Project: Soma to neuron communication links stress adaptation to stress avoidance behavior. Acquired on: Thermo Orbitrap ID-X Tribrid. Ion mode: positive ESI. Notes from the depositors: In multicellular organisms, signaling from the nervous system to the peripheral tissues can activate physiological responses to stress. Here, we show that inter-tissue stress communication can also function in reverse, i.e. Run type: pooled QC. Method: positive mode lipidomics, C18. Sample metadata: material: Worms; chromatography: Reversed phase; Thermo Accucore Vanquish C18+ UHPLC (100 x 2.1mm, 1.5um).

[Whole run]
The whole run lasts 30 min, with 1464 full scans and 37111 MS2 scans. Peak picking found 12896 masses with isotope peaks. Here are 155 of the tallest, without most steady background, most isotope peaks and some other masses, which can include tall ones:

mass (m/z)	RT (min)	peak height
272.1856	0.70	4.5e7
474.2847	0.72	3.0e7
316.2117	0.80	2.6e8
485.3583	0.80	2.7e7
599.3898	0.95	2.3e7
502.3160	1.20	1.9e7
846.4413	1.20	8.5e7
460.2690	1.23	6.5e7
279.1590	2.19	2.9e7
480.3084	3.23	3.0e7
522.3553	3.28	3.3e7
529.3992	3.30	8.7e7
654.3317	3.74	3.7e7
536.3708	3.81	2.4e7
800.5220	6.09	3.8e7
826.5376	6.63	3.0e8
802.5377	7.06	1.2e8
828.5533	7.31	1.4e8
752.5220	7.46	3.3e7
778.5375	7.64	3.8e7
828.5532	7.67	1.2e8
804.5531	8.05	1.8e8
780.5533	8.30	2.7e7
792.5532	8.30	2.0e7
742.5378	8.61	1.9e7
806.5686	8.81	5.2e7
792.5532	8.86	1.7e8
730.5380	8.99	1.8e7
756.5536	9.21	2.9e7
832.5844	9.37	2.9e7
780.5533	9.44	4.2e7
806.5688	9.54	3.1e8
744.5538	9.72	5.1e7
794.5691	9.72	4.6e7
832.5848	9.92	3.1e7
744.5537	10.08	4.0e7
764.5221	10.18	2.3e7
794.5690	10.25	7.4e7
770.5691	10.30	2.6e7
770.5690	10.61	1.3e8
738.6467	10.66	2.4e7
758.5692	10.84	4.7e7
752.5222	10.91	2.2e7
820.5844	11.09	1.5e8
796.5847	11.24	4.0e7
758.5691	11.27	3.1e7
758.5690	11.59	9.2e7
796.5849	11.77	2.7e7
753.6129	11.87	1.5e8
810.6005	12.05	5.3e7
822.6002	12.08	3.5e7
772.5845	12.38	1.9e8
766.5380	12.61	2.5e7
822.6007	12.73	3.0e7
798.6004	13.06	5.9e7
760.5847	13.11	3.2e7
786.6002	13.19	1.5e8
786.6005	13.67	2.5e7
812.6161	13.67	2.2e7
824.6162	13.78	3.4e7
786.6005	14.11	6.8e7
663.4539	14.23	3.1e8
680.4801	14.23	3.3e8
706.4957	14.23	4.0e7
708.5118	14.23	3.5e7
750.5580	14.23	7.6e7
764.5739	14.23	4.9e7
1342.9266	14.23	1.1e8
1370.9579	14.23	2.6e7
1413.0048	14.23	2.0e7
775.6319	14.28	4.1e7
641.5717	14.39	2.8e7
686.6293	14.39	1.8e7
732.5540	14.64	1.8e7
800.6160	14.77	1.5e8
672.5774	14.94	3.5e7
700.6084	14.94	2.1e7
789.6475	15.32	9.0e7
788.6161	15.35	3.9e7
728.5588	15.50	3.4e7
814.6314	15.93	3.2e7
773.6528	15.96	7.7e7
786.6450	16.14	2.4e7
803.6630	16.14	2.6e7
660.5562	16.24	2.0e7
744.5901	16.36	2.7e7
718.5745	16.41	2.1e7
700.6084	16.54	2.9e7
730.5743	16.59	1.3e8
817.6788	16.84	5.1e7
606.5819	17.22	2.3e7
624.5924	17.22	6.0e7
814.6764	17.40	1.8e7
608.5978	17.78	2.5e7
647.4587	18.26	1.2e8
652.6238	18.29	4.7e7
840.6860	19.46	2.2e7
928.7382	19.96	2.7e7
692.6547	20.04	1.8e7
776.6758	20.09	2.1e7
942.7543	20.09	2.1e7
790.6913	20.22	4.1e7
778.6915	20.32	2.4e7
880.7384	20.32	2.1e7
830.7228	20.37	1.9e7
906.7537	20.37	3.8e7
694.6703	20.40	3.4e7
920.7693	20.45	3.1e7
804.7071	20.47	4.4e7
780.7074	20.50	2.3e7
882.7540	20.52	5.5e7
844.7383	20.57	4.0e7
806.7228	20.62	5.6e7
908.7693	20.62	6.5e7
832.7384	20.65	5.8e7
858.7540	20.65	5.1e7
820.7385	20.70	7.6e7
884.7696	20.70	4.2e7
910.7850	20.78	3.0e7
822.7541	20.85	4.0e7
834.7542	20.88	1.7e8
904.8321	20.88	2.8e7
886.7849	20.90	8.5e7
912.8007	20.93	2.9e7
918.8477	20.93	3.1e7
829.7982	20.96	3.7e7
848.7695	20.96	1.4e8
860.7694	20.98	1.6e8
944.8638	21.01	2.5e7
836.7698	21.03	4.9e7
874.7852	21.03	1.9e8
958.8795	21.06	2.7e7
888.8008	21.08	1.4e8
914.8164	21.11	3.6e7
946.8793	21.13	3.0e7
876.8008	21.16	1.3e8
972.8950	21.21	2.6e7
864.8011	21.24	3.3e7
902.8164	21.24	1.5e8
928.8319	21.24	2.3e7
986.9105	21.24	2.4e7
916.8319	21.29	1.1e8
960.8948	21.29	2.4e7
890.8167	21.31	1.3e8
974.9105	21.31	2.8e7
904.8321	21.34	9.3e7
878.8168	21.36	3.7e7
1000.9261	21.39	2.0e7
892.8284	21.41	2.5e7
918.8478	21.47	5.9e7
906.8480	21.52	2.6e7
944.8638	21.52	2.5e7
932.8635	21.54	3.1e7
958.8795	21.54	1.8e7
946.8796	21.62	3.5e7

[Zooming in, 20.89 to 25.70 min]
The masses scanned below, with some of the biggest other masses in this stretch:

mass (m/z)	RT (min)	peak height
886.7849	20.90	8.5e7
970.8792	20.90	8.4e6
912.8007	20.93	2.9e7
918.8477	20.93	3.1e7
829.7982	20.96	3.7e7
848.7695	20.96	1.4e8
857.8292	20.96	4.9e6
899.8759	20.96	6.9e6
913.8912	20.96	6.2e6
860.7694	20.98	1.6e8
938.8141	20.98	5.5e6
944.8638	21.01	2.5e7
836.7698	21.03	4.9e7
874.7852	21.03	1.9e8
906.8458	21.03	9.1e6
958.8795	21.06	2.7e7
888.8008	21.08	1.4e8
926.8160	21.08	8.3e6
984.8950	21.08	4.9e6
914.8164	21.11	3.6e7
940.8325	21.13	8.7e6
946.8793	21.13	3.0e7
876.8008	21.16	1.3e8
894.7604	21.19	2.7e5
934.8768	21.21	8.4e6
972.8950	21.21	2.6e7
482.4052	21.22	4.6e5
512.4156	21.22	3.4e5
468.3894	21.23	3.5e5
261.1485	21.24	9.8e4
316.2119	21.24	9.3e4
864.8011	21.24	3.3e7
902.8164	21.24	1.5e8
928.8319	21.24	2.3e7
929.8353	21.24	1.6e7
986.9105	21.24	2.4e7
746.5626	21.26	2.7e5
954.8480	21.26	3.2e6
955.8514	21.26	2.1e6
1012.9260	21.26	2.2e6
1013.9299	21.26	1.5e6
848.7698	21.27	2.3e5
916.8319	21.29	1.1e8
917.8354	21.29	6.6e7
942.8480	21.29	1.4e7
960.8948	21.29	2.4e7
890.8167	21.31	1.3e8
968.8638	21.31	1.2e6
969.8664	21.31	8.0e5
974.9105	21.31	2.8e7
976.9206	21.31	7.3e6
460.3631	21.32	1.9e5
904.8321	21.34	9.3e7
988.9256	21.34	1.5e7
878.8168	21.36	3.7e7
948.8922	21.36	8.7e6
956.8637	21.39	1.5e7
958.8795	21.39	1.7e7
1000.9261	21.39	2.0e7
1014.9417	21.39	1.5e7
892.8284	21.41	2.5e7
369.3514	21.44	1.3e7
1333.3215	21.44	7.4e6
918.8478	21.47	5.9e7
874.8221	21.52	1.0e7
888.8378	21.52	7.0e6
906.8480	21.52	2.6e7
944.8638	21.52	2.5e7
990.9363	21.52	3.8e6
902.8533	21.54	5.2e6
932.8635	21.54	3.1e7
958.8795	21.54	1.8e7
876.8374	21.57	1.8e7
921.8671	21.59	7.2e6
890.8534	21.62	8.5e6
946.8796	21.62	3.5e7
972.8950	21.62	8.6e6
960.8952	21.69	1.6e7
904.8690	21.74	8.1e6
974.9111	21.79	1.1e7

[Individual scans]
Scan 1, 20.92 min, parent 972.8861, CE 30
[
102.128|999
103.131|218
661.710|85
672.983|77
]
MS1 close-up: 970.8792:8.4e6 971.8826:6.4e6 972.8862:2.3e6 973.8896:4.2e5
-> Best ion formula, uncertain: C62H116NO6+. The selected precursor is its M+2 isotope peak.

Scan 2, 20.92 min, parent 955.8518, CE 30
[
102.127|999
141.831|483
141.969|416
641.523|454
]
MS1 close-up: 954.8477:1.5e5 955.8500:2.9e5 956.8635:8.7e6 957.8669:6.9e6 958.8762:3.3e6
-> Best ion formula, uncertain: C61H112NO6+. The selected precursor is its M+1 isotope peak.

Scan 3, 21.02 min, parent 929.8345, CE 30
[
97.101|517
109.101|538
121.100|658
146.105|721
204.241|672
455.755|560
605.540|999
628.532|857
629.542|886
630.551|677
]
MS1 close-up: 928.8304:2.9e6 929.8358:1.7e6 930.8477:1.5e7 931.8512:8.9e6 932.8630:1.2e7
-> Composition C59H110NO6+; not identified further. The selected precursor is its M+1 isotope peak.

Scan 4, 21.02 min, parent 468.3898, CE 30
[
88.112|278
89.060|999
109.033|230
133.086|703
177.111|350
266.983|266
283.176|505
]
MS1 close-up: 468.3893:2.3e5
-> Composition C24H54NO7+; not identified further. Likely class: Organooxygen compounds.

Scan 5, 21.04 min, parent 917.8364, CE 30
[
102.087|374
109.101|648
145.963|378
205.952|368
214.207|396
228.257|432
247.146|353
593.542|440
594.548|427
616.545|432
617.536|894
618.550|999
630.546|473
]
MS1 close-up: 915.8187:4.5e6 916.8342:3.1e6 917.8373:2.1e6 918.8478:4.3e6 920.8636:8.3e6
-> Best ion formula, uncertain: C58H110NO6+. The selected precursor is its M+1 isotope peak.

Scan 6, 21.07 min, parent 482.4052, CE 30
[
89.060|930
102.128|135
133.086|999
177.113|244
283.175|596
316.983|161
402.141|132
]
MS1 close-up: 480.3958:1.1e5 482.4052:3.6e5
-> Likely formula C25H52O7 ([M+NH4]+, ion C25H56NO7+). Likely class: Organooxygen compounds.
Peak assignments: 283.175 C12H27O7+ (C13H29N lost)
Ranked candidates for C25H52O7 [M+NH4]+: CCCCCCCCCCCCCOCCOCCOCCOCCOCCOCCO, p=0.28; CCCCCCCCCCCC(C)OCCOCCOCCOCCOCCOCCO (in silico), p=0.06; not listed, p=0.66

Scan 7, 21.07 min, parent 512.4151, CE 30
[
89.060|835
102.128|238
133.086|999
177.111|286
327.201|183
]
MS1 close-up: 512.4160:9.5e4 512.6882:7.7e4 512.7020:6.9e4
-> Composition C26H58NO8+; not identified further. Likely class: Organooxygen compounds.
Peak assignments: 327.201 C14H31O8+ (C12H27N lost); 177.111 C8H17O4+; 133.086 C6H13O3+; 89.060 C4H9O2+

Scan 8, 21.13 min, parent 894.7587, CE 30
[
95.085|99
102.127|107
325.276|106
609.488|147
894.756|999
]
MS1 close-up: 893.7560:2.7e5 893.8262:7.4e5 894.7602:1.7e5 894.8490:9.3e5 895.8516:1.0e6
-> Best ion formula, uncertain: C56H102NaO6+. The selected precursor is its M+1 isotope peak. The spectrum may be mixed.

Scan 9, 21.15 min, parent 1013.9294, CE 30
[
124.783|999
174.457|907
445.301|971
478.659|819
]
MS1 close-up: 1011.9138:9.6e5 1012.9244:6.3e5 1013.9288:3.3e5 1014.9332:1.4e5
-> Best ion formula, uncertain: C65H122NO6+. The selected precursor is its M+1 isotope peak.

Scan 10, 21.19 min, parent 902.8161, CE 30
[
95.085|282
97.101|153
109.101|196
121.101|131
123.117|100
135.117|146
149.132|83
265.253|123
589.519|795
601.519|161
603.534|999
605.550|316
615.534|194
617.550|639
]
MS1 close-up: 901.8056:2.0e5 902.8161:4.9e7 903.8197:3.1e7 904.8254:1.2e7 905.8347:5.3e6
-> triacylglycerol; TG 54:3; C57H104O6; [M+NH4]+. Only the total of carbons and double bonds is known.
Peak assignments: 617.550 C40H73O4+; 615.534 C40H71O4+; 605.550 C39H73O4+; 603.534 C39H71O4+; 601.519 C39H69O4+; 589.519 C38H69O4+; 265.253 C18H33O+; 149.132 C11H17+; 135.117 C10H15+; 123.117 C9H15+; 121.101 C9H13+; 109.101 C8H13+; 97.101 C7H13+; 95.085 C7H11+

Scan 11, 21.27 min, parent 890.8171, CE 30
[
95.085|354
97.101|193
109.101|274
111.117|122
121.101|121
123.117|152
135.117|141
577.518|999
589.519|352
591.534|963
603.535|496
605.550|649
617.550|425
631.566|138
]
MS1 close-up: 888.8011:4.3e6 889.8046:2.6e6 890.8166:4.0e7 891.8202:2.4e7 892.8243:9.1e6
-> triacylglycerol; TG 53:2; C56H104O6; [M+NH4]+. Only the total of carbons and double bonds is known.
Peak assignments: 631.566 C41H75O4+; 617.550 C40H73O4+; 605.550 C39H73O4+; 603.535 C39H71O4+; 591.534 C38H71O4+; 589.519 C38H69O4+; 577.518 C37H69O4+; 135.117 C10H15+; 123.117 C9H15+; 121.101 C9H13+; 111.117 C8H15+; 109.101 C8H13+; 97.101 C7H13+; 95.085 C7H11+

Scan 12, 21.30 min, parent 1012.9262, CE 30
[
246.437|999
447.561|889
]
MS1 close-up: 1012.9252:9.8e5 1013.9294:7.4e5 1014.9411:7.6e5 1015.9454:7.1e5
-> Best ion formula, uncertain: C65H122NO6+. A better scan would help confirm this. Much of the strong signal is not assigned to this ion.

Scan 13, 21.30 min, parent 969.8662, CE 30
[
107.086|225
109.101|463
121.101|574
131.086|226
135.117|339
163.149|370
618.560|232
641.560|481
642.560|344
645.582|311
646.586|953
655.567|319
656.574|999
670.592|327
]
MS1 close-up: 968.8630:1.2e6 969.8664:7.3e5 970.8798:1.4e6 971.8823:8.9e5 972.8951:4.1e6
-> Best ion formula, uncertain: C62H114NO6+.

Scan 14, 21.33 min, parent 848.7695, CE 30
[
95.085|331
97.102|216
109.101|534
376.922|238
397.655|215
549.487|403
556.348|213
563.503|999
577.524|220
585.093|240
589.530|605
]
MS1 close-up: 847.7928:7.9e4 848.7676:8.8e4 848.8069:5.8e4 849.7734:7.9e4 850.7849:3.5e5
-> Likely formula C53H98O6 ([M+NH4]+, ion C53H102NO6+). Likely class: Glycerolipids.
Peak assignments: 563.503 C36H67O4+; 549.487 C35H65O4+; 109.101 C8H13+; 97.102 C7H13+; 95.085 C7H11+

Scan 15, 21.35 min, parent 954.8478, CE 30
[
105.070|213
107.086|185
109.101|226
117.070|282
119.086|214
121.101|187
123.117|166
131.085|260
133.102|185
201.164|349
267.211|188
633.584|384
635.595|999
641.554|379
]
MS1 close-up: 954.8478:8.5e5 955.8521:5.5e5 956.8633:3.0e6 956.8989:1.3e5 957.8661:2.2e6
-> Composition C61H112NO6+; not identified further. Likely class: Glycerolipids.
Peak assignments: 635.595 C41H79O4+; 633.584 C44H75NO+•; 267.211 C20H27+; 133.102 C10H13+; 131.085 C10H11+; 123.117 C9H15+; 121.101 C9H13+; 119.086 C9H11+; 117.070 C9H9+; 109.101 C8H13+; 107.086 C8H11+; 105.070 C8H9+

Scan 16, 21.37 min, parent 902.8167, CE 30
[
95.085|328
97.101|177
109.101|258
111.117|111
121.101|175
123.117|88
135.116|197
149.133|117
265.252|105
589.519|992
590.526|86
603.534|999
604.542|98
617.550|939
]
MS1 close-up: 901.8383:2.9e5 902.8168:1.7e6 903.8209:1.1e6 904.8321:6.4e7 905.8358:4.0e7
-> Lipid: TG 54:3 (C57H104O6, [M+NH4]+).
Peak assignments: 617.550 C40H73O4+; 603.534 C39H71O4+; 589.519 C38H69O4+; 265.252 C18H33O+; 149.133 C11H17+; 135.116 C10H15+; 123.117 C9H15+; 121.101 C9H13+; 111.117 C8H15+; 109.101 C8H13+; 97.101 C7H13+; 95.085 C7H11+

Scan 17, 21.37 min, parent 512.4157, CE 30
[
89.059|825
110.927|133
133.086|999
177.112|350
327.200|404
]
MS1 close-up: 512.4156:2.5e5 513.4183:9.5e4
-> Likely formula C26H54O8 ([M+NH4]+, ion C26H58NO8+). Likely class: Organooxygen compounds.
Peak assignments: 327.200 C14H31O8+ (C12H27N lost); 177.112 C8H17O4+; 133.086 C6H13O3+; 89.059 C4H9O2+

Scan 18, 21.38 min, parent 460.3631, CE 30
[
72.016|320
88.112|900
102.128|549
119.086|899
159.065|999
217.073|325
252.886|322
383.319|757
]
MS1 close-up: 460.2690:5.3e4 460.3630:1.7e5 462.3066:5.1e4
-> Composition C25H50NO6+; not identified further.
Peak assignments: 159.065 C7H11O4+; 119.086 C9H11+

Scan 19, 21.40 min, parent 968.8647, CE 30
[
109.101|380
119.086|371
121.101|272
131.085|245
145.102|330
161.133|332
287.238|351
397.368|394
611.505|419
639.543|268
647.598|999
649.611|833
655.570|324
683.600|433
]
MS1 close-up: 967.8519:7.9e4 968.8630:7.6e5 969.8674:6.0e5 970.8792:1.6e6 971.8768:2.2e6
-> Composition C62H114NO6+; not identified further. Likely class: Glycerolipids.
Peak assignments: 649.611 C42H81O4+; 647.598 C45H77NO+•; 397.368 C25H49O3+; 161.133 C12H17+; 145.102 C11H13+; 131.085 C10H11+; 121.101 C9H13+; 119.086 C9H11+; 109.101 C8H13+

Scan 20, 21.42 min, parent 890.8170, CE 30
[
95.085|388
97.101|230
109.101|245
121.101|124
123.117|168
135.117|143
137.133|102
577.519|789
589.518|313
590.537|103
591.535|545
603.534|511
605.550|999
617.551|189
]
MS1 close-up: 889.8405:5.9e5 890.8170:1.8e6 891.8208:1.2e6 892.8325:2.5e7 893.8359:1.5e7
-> [M+NH4]+ of TG 53:2, C56H104O6 (rule-based lipid annotation).
Peak assignments: 617.551 C40H73O4+; 605.550 C39H73O4+; 603.534 C39H71O4+; 591.535 C38H71O4+; 589.518 C38H69O4+; 577.519 C37H69O4+; 137.133 C10H17+; 135.117 C10H15+; 123.117 C9H15+; 121.101 C9H13+; 109.101 C8H13+; 97.101 C7H13+; 95.085 C7H11+

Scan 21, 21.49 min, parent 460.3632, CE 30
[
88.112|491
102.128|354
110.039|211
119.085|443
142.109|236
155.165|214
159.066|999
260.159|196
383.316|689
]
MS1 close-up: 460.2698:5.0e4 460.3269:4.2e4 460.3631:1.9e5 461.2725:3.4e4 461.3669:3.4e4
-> Composition C25H50NO6+; not identified further.
Peak assignments: 159.066 C7H11O4+; 119.085 C9H11+

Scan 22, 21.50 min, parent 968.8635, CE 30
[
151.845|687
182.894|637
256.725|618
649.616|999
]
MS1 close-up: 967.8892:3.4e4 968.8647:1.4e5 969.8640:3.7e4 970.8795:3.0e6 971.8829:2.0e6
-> Best ion formula, uncertain: C62H114NO6+. Much of the strong signal is not assigned to this ion.

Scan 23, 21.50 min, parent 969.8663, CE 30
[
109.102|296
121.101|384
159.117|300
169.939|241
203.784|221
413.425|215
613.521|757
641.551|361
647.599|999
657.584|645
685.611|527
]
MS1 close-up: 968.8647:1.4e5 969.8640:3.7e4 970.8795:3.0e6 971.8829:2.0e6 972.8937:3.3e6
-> Composition C62H114NO6+; not identified further. The selected precursor is its M+1 isotope peak.

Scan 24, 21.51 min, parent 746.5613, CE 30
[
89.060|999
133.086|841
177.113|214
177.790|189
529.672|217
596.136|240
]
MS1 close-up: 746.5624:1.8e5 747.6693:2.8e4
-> Likely formula C37H76O13 ([M+NH4]+, ion C37H80NO13+). Likely class: Organooxygen compounds.
Peak assignments: 177.113 C8H17O4+; 133.086 C6H13O3+; 89.060 C4H9O2+
Ranked candidates for C37H76O13 [M+NH4]+: CCCCCCCCCCCCCOCCOCCOCCOCCOCCOCCOCCOCCOCCOCCOCCOCCO, p=0.46; CC(C)CCCCCCCCCCOCCOCCOCCOCCOCCOCCOCCOCCOCCOCCOCCOCCO, p=0.04; not listed, p=0.50

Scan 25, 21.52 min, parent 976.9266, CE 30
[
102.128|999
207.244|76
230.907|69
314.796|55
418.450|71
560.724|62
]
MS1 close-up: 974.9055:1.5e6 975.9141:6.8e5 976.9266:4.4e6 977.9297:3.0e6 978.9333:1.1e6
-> Best ion formula, uncertain: C62H122NO6+.

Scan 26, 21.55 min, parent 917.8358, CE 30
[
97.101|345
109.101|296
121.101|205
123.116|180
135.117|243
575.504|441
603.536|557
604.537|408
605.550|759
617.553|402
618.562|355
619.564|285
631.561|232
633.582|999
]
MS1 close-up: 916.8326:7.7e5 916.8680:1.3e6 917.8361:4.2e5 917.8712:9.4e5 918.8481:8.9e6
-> Best ion formula, uncertain: C58H110NO6+. The spectrum may be mixed.

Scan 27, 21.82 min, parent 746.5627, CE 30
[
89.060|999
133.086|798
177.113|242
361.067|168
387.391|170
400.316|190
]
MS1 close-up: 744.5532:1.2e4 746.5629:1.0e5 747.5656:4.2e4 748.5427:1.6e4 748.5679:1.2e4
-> Likely formula C37H76O13 ([M+NH4]+, ion C37H80NO13+). Likely class: Organooxygen compounds.
Peak assignments: 133.086 C6H13O3+; 89.060 C4H9O2+
Ranked candidates for C37H76O13 [M+NH4]+: CCCCCCCCCCCCCOCCOCCOCCOCCOCCOCCOCCOCCOCCOCCOCCOCCO, p=0.46; CC(C)CCCCCCCCCCOCCOCCOCCOCCOCCOCCOCCOCCOCCOCCOCCOCCO, p=0.04; not listed, p=0.50

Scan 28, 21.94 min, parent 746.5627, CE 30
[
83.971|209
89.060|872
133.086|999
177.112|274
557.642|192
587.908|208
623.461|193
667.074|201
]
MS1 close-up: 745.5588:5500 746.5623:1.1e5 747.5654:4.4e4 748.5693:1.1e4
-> Best ion formula, uncertain: C37H80NO13+.
Peak assignments: 177.112 C8H17O4+; 133.086 C6H13O3+; 89.060 C4H9O2+
Ranked candidates for C37H76O13 [M+NH4]+: CCCCCCCCCCCCCOCCOCCOCCOCCOCCOCCOCCOCCOCCOCCOCCOCCO, p=0.31; not listed, p=0.69

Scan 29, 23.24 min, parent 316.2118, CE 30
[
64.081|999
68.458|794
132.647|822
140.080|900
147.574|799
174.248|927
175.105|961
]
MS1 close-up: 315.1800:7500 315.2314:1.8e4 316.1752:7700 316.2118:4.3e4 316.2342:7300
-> Best ion formula, uncertain: C16H30NO5+. A better scan would help confirm this. Much of the strong signal is not assigned to this ion.

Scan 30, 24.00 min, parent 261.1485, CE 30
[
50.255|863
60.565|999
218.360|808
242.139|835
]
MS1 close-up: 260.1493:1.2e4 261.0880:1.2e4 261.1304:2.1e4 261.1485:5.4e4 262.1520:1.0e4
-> Composition C16H21O3+; not identified further. Another ion of the same compound would help confirm this. Much of the strong signal is not assigned to this ion.

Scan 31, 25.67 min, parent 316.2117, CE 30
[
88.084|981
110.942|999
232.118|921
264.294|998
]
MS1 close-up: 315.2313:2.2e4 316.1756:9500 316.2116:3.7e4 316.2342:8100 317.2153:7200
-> Best ion formula, uncertain: C16H30NO5+. A better scan would help confirm this. Much of the strong signal is not assigned to this ion.

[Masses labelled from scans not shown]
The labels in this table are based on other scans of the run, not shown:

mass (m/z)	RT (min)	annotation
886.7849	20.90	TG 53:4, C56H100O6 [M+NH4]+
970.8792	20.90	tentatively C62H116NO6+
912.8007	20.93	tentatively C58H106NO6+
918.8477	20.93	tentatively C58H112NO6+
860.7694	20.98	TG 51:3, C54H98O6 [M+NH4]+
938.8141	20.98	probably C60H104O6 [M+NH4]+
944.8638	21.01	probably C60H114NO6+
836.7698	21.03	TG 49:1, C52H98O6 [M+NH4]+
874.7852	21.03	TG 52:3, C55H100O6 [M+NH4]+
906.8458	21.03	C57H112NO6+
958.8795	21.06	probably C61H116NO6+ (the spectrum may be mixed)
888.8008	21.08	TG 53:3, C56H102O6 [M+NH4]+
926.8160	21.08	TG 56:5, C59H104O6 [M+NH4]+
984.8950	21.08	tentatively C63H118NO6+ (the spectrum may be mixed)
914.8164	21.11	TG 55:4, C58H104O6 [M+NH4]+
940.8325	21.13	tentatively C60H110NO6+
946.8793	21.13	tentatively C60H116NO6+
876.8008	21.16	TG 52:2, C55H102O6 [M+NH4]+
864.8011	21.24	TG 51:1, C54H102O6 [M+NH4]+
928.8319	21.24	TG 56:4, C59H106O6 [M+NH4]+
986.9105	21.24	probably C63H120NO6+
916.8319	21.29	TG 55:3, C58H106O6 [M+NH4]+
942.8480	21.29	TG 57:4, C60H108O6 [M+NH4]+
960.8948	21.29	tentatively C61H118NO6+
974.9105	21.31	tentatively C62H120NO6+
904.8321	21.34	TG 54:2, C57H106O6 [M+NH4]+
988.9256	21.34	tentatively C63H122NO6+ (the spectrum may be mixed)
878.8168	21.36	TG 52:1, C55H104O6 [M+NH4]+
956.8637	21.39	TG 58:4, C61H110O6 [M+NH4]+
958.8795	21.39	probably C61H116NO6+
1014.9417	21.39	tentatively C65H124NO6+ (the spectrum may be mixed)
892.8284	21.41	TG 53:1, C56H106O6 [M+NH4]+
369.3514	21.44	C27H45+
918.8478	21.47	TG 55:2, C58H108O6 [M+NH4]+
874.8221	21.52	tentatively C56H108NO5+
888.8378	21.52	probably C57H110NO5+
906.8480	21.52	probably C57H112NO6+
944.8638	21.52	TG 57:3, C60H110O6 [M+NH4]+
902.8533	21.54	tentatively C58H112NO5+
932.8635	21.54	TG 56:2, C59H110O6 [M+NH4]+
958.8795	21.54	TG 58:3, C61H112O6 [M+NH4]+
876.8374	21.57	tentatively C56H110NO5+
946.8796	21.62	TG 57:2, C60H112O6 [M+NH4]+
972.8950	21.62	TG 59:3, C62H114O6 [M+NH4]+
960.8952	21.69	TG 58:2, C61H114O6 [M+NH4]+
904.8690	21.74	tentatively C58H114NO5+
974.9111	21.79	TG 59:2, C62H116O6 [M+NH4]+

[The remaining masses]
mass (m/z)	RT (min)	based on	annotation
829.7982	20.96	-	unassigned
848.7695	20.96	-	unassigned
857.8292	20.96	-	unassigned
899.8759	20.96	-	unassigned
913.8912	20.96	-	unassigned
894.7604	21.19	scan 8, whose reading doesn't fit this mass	unassigned
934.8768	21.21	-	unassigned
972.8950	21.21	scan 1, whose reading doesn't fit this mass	unassigned
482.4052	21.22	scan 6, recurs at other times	probably C25H52O7 [M+NH4]+ (perhaps background, or a peak's tail)
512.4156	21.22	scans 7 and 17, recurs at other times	probably C26H54O8 [M+NH4]+ (perhaps background, or a peak's tail)
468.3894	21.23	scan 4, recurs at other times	C24H54NO7+ (perhaps background, or a peak's tail)
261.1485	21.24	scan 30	probably C16H21O3+ (the spectrum may be mixed)
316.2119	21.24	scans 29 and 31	tentatively C16H30NO5+ (the spectrum may be mixed)
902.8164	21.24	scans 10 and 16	TG 54:3, C57H104O6 [M+NH4]+
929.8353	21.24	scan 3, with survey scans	probably an isotope peak of 928.8319
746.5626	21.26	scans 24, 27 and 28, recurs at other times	probably C37H76O13 [M+NH4]+ (perhaps background, or a peak's tail)
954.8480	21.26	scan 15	C61H112NO6+
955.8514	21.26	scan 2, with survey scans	probably an isotope peak of 954.8480
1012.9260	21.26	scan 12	tentatively C65H122NO6+ (the spectrum may be mixed)
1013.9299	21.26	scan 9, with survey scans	probably an isotope peak of 1012.9260
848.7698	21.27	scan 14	probably C53H98O6 [M+NH4]+
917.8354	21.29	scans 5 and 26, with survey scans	probably an isotope peak of 916.8319
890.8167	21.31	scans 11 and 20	TG 53:2, C56H104O6 [M+NH4]+
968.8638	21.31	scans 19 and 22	C62H114NO6+
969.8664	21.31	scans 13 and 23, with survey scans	probably an isotope peak of 968.8638
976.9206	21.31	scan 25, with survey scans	probably an isotope peak of 974.9105, and not the ion that its scan alone suggests
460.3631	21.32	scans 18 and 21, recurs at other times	C25H50NO6+ (perhaps background, or a peak's tail)
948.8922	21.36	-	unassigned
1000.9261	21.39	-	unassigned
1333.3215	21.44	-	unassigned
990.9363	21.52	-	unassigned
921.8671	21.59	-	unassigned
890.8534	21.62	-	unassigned